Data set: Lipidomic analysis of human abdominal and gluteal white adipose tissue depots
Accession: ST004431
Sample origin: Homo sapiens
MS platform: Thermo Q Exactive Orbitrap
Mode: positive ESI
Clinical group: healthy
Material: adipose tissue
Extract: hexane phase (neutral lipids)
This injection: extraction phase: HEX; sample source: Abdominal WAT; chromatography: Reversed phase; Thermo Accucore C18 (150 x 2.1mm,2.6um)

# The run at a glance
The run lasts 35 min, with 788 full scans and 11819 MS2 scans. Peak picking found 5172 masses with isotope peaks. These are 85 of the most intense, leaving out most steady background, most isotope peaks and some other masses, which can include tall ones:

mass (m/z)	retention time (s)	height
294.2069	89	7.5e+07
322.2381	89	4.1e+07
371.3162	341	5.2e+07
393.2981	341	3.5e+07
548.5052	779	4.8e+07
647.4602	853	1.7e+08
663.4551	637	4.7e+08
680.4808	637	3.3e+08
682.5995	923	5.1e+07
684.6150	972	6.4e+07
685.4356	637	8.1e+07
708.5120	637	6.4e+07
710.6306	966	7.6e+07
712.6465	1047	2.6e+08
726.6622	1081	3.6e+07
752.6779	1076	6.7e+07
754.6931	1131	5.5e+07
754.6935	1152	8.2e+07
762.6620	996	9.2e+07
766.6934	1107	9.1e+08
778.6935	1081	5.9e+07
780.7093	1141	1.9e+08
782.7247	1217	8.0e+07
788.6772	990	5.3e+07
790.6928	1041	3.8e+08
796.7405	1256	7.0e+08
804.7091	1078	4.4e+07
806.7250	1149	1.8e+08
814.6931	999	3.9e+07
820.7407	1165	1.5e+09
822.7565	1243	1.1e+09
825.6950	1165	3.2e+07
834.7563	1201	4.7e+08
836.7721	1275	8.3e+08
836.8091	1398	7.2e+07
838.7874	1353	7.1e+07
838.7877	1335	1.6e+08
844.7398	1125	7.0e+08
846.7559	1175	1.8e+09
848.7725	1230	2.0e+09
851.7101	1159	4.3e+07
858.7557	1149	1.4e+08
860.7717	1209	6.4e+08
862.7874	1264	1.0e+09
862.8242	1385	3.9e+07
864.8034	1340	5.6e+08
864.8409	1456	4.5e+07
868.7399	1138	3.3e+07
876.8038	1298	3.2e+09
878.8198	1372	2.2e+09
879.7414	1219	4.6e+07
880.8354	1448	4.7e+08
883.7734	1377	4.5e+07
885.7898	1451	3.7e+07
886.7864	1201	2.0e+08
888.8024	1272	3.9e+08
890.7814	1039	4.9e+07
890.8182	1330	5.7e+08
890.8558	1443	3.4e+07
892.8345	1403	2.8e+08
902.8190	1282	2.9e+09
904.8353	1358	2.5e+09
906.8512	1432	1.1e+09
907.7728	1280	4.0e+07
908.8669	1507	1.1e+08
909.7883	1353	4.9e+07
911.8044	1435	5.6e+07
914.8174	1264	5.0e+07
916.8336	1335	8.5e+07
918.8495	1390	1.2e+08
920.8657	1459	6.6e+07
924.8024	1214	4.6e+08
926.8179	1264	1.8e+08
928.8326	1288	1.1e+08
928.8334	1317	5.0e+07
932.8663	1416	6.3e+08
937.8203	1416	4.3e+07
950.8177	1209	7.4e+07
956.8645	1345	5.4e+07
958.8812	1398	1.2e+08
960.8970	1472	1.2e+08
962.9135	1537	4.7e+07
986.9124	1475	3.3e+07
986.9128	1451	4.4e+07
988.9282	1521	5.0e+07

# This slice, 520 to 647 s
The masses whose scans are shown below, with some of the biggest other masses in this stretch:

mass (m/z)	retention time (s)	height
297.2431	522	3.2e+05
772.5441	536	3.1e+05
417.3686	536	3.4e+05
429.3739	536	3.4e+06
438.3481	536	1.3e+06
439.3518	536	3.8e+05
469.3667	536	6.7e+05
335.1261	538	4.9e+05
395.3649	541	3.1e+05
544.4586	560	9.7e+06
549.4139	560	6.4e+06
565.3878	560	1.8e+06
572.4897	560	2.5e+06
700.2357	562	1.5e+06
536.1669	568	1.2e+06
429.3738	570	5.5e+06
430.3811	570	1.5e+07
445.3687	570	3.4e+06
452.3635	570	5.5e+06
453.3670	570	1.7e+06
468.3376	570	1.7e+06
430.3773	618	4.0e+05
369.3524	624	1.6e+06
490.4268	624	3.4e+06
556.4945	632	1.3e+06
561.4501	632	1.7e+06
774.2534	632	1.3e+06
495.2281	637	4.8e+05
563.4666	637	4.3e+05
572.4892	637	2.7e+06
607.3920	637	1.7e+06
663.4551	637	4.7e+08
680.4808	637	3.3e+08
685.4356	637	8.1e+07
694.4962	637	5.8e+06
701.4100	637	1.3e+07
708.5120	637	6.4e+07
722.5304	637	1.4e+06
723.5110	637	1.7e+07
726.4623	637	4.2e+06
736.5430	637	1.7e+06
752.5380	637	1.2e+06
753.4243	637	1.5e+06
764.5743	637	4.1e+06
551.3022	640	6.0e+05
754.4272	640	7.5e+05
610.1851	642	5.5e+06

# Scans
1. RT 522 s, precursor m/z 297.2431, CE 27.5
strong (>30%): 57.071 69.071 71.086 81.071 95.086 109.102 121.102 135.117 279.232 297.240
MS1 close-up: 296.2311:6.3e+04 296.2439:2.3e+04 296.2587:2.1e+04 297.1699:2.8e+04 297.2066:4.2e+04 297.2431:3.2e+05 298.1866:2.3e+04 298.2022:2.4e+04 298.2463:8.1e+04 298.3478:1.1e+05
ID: Tentatively the lipid FA 18:2;O (C18H32O3, [M+H]+). (p = 0.53).
Peak assignments: 57.071 C4H9+ | 69.071 C5H9+ | 71.086 C5H11+ | 81.071 C6H9+ | 95.086 C7H11+ | 109.102 C8H13+ (loss of C10H20O3) | 297.240 C18H33O3+ (precursor)

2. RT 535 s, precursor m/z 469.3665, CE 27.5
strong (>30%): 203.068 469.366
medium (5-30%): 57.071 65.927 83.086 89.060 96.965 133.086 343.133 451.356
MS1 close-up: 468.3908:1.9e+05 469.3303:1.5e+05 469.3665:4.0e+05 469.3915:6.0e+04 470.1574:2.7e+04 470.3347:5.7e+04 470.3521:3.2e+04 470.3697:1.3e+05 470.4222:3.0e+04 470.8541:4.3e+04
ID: Ion formula probably C29H50NaO3+. (p = 0.65).
Peak assignments: 57.071 C4H9+ | 83.086 C6H11+ | 203.068 C10H12NaO3+ | 451.356 C29H48NaO2+ (loss of H2O) | 469.366 C29H50NaO3+ (precursor)
Ranked candidates for C29H50O3 [M+Na]+: Cc1c(O)c(C)c2c(c1CO)OC(C)(CCCC(C)CCCC(C)CCCC(C)C)CC2: 0.15 | Tocopherylquinone, CC1=C(C)C(=O)C(CCC(C)(O)CCCC(C)CCCC(C)CCCC(C)C)=C(C)C1=O: 0.10 | Cc1c(C)c2c(c(C)c1OO)CCC(C)(CCCC(C)CCCC(C)CCCC(C)C)O2: 0.06 | CC1=C(C)C2=C(CCC(C)(CCCC(C)CCCC(C)CCCC(C)C)O2)C(C)(O)C1=O: 0.06 | CC1=C(C)C(C)(O)C(=O)C2=C1OC(C)(CCCC(C)CCCC(C)CCCC(C)C)CC2: 0.05 | none of these: 0.58

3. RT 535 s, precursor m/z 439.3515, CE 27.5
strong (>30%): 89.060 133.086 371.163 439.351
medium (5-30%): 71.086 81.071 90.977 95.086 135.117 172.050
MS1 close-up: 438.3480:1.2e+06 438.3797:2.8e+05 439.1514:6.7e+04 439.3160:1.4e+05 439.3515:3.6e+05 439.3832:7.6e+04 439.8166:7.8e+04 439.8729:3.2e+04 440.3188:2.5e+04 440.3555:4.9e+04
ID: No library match. No confident formula. Fragments with one fitting formula: 133.086 C6H13O3+, 95.086 C7H11+, 89.060 C4H9O2+, 81.071 C6H9+, 71.086 C5H11+. The spectrum may be mixed.

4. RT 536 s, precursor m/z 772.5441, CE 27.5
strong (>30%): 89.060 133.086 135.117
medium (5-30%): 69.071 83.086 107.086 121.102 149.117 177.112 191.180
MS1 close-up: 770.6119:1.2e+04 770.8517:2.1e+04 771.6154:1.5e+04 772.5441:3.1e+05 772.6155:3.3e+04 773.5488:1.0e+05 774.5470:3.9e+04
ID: Ion formula probably C38H78NO14+. The call may need more than this one scan. (p = 0.79).
Peak assignments: 69.071 C5H9+ | 83.086 C6H11+ | 89.060 C4H9O2+ | 107.086 C8H11+ | 133.086 C6H13O3+ | 177.112 C8H17O4+ | 191.180 C14H23+

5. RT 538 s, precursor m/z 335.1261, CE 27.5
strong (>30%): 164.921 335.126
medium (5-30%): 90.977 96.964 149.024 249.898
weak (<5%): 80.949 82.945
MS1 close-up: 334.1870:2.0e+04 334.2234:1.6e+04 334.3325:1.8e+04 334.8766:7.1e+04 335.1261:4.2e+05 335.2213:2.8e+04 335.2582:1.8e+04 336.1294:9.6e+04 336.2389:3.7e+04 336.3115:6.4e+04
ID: Composition C19H20NaO4+; not identified further. Another ion of the same compound would help confirm this. Much of the strong signal is not assigned to this ion.

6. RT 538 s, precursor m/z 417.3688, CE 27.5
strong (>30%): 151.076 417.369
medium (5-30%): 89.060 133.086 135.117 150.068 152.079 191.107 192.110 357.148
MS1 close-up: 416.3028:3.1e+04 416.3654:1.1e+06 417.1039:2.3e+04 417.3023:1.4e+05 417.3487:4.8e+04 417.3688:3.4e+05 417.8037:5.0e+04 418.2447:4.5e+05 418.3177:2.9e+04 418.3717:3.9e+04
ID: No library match. No confident formula. Fragments with one fitting formula: 133.086 C6H13O3+, 89.060 C4H9O2+.

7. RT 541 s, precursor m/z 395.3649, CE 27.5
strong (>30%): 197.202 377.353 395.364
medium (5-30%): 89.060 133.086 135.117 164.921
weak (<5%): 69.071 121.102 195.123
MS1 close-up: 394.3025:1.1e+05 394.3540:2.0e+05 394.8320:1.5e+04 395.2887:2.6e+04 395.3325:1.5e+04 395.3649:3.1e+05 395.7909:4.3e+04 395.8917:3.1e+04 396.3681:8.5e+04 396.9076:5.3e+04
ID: Ion formula probably C24H47N2O2+. (p = 0.78).
Peak assignments: 69.071 C5H9+ | 197.202 C12H25N2+ (loss of C12H22O2) | 377.353 C24H45N2O+ (loss of H2O) | 395.364 C24H47N2O2+ (precursor)
Ranked candidates for C24H46N2O2 [M+H]+: 1,14-diazacyclohexacosane-2,15-dione, O=C1CCCCCCCCCCCNC(=O)CCCCCCCCCCCN1: 0.35 | none of these: 0.65

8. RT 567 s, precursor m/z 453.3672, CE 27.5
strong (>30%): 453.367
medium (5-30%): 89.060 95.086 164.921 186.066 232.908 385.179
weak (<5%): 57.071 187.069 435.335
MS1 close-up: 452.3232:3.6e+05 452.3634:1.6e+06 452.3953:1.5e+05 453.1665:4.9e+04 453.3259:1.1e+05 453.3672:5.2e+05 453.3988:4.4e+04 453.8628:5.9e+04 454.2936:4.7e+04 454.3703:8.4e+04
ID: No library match. No confident formula. Fragments with one fitting formula: 95.086 C7H11+, 89.060 C4H9O2+, 57.071 C4H9+.

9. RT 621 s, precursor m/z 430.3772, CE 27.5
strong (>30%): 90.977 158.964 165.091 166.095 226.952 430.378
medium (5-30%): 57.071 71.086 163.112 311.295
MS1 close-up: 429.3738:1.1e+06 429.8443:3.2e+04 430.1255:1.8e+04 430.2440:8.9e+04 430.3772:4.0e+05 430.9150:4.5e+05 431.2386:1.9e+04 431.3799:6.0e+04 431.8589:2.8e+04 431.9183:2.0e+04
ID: Ion formula probably C29H49O2+. The selected precursor is its M+1 isotope peak.

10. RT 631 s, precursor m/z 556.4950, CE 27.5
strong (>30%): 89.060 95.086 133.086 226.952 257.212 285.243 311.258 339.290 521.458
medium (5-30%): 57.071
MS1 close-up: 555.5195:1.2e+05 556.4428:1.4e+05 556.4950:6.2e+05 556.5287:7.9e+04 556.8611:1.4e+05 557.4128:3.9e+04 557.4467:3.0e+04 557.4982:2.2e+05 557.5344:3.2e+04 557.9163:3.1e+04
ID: diacylglycerol; DG 30:1; C33H62O5; [M+NH4]+. Only the total of carbons and double bonds is known.
Peak assignments: 57.071 C4H9+ | 95.086 C7H11+ | 257.212 C15H29O3+ | 285.243 C17H33O3+ | 339.290 C21H39O3+ | 521.458 C33H61O4+ (loss of H2O + NH3)

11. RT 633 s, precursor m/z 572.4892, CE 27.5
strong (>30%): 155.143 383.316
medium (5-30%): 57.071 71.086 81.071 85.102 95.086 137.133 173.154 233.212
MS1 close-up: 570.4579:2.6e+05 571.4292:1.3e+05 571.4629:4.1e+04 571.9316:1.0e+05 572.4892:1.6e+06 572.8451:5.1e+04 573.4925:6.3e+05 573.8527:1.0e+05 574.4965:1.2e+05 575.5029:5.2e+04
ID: Level 3: TG 30:0 | C33H62O6 | [M+NH4]+.
Peak assignments: 57.071 C4H9+ | 71.086 C5H11+ | 81.071 C6H9+ | 85.102 C6H13+ | 95.086 C7H11+ | 155.143 C10H19O+ | 173.154 C10H21O2+ | 233.212 C13H29O3+ | 383.316 C23H43O4+ (loss of C10H23NO2)

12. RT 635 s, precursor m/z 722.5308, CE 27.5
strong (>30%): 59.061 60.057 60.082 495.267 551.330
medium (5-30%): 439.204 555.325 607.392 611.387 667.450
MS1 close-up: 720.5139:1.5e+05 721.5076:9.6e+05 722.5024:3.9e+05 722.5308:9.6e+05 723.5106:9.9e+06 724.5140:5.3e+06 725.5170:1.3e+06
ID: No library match. No confident formula. Fragments with one fitting formula: 60.082 C3H10N+, 59.061 C2H7N2+.

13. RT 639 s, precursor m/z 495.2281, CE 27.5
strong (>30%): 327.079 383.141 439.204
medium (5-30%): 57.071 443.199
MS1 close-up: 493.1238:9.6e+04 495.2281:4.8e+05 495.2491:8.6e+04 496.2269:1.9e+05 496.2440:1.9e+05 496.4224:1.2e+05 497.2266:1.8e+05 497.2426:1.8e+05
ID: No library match. Ranked ion formulas (unconfirmed): C31H31N2O4+, score 0.38; C23H41ClO7P+, score 0.29. Fragments with one fitting formula: 57.071 C4H9+.

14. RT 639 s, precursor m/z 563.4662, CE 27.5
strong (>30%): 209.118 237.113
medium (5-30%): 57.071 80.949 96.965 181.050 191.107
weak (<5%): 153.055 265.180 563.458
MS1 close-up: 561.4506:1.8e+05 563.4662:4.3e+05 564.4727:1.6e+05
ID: Composition C35H63O5+; not identified further. (p = 0.98).
Peak assignments: 57.071 C4H9+ | 153.055 C8H9O3+ | 181.050 C9H9O4+ | 191.107 C12H15O2+ | 209.118 C12H17O3+ | 237.113 C13H17O4+ | 265.180 C16H25O3+

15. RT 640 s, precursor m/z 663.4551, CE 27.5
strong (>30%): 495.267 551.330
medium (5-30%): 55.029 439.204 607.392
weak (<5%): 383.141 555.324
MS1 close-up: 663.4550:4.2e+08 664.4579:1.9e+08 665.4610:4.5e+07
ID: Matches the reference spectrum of Tris(2,4-di-tert-butylphenyl)phosphate. Formula C42H63O4P, ion [M+H]+, structure CC(C)(C)c1ccc(OP(=O)(Oc2ccc(C(C)(C)C)cc2C(C)(C)C)Oc2ccc(C(C)(C)C)cc2C(C)(C)C)c(C(C)(C)C)c1.
Peak assignments: 383.141 C22H24O4P+ | 439.204 C26H32O4P+ | 495.267 C30H40O4P+ (loss of C12H24) | 551.330 C34H48O4P+ (loss of C8H16) | 607.392 C38H56O4P+ (loss of C4H8)

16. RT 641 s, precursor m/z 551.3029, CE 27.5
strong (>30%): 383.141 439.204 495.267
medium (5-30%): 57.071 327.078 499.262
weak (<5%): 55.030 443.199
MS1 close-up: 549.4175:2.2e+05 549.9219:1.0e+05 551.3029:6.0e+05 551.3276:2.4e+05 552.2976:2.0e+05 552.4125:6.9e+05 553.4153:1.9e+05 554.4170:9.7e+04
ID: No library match. Ranked ion formulas (unconfirmed): C34H39N4O3+, score 0.22. Fragments with one fitting formula: 57.071 C4H9+.

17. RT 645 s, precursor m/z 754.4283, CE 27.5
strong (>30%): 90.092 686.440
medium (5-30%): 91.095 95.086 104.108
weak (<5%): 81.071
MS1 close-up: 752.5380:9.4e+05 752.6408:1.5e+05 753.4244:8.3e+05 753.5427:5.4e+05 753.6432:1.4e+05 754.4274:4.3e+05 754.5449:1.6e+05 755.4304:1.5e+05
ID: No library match. Ranked ion formulas (unconfirmed): C41H60N3O10+, score 0.20. Fragments with one fitting formula: 104.108 C5H14NO+, 95.086 C7H11+, 90.092 C4H12NO+.

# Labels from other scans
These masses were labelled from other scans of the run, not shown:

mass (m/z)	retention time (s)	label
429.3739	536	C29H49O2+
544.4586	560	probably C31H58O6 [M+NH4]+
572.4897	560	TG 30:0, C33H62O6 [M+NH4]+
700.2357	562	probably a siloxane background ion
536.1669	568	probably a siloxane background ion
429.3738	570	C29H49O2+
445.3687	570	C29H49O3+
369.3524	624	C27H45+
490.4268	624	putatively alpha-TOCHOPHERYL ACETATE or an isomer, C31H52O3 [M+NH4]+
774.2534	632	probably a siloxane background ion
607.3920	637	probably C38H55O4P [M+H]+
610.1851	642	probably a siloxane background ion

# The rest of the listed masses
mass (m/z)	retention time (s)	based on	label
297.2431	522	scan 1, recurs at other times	tentatively FA 18:2;O, C18H32O3 [M+H]+ (perhaps background, or a peak's tail)
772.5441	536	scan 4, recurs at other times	tentatively C38H78NO14+ (perhaps background, or a peak's tail)
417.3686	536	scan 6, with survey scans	probably an isotope peak of 416.3651
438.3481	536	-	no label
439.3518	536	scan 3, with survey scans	probably an isotope peak of 438.3481
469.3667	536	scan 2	tentatively C29H50NaO3+
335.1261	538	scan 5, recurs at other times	probably C19H20NaO4+ (the spectrum may be mixed) (perhaps background, or a peak's tail)
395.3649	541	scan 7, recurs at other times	tentatively C24H47N2O2+ (perhaps background, or a peak's tail)
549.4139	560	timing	probably [M+Na]+ of the molecule that gives 544.4586 (C31H58O6)
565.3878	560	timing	probably [M+K]+ of the molecule that gives 544.4586 (C31H58O6)
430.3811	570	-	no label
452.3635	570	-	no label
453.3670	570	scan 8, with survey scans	probably an isotope peak of 452.3635
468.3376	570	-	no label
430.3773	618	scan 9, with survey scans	probably an isotope peak of 429.3738
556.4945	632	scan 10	DG 30:1, C33H62O5 [M+NH4]+
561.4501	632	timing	probably [M+Na]+ of the molecule that gives 556.4945 (DG 30:1)
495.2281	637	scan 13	no label
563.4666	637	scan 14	C35H63O5+
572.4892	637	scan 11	TG 30:0, C33H62O6 [M+NH4]+
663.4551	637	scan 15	putatively Tris(2,4-di-tert-butylphenyl)phosphate, C42H63O4P [M+H]+, usually a lab contaminant
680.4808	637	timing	probably [M+NH4]+ of the molecule that gives 663.4551 (putatively Tris(2,4-di-tert-butylphenyl)phosphate), usually a lab contaminant
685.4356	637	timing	probably [M+Na]+ of the molecule that gives 663.4551 (putatively Tris(2,4-di-tert-butylphenyl)phosphate), usually a lab contaminant
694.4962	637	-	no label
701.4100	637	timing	probably [M+K]+ of the molecule that gives 663.4551 (putatively Tris(2,4-di-tert-butylphenyl)phosphate), usually a lab contaminant
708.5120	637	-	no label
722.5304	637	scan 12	no label
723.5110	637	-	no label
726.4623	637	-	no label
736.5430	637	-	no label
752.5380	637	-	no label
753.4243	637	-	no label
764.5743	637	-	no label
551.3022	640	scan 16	no label
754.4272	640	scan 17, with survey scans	probably an isotope peak of 753.4243

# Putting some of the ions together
- At 560 s, 3 masses probably come from one molecule, C31H58O6: 544.4586 [M+NH4]+, 549.4139 [M+Na]+ and 565.3878 [M+K]+.
- At 632 s, 2 masses probably come from one molecule, DG 30:1 (C33H62O5): 556.4945 [M+NH4]+ and 561.4501 [M+Na]+.
- At 637 s, 4 masses probably come from one molecule, putatively Tris(2,4-di-tert-butylphenyl)phosphate (C42H63O4P), usually a lab contaminant: 663.4551 [M+H]+, 685.4356 [M+Na]+, 680.4808 [M+NH4]+ and 701.4100 [M+K]+.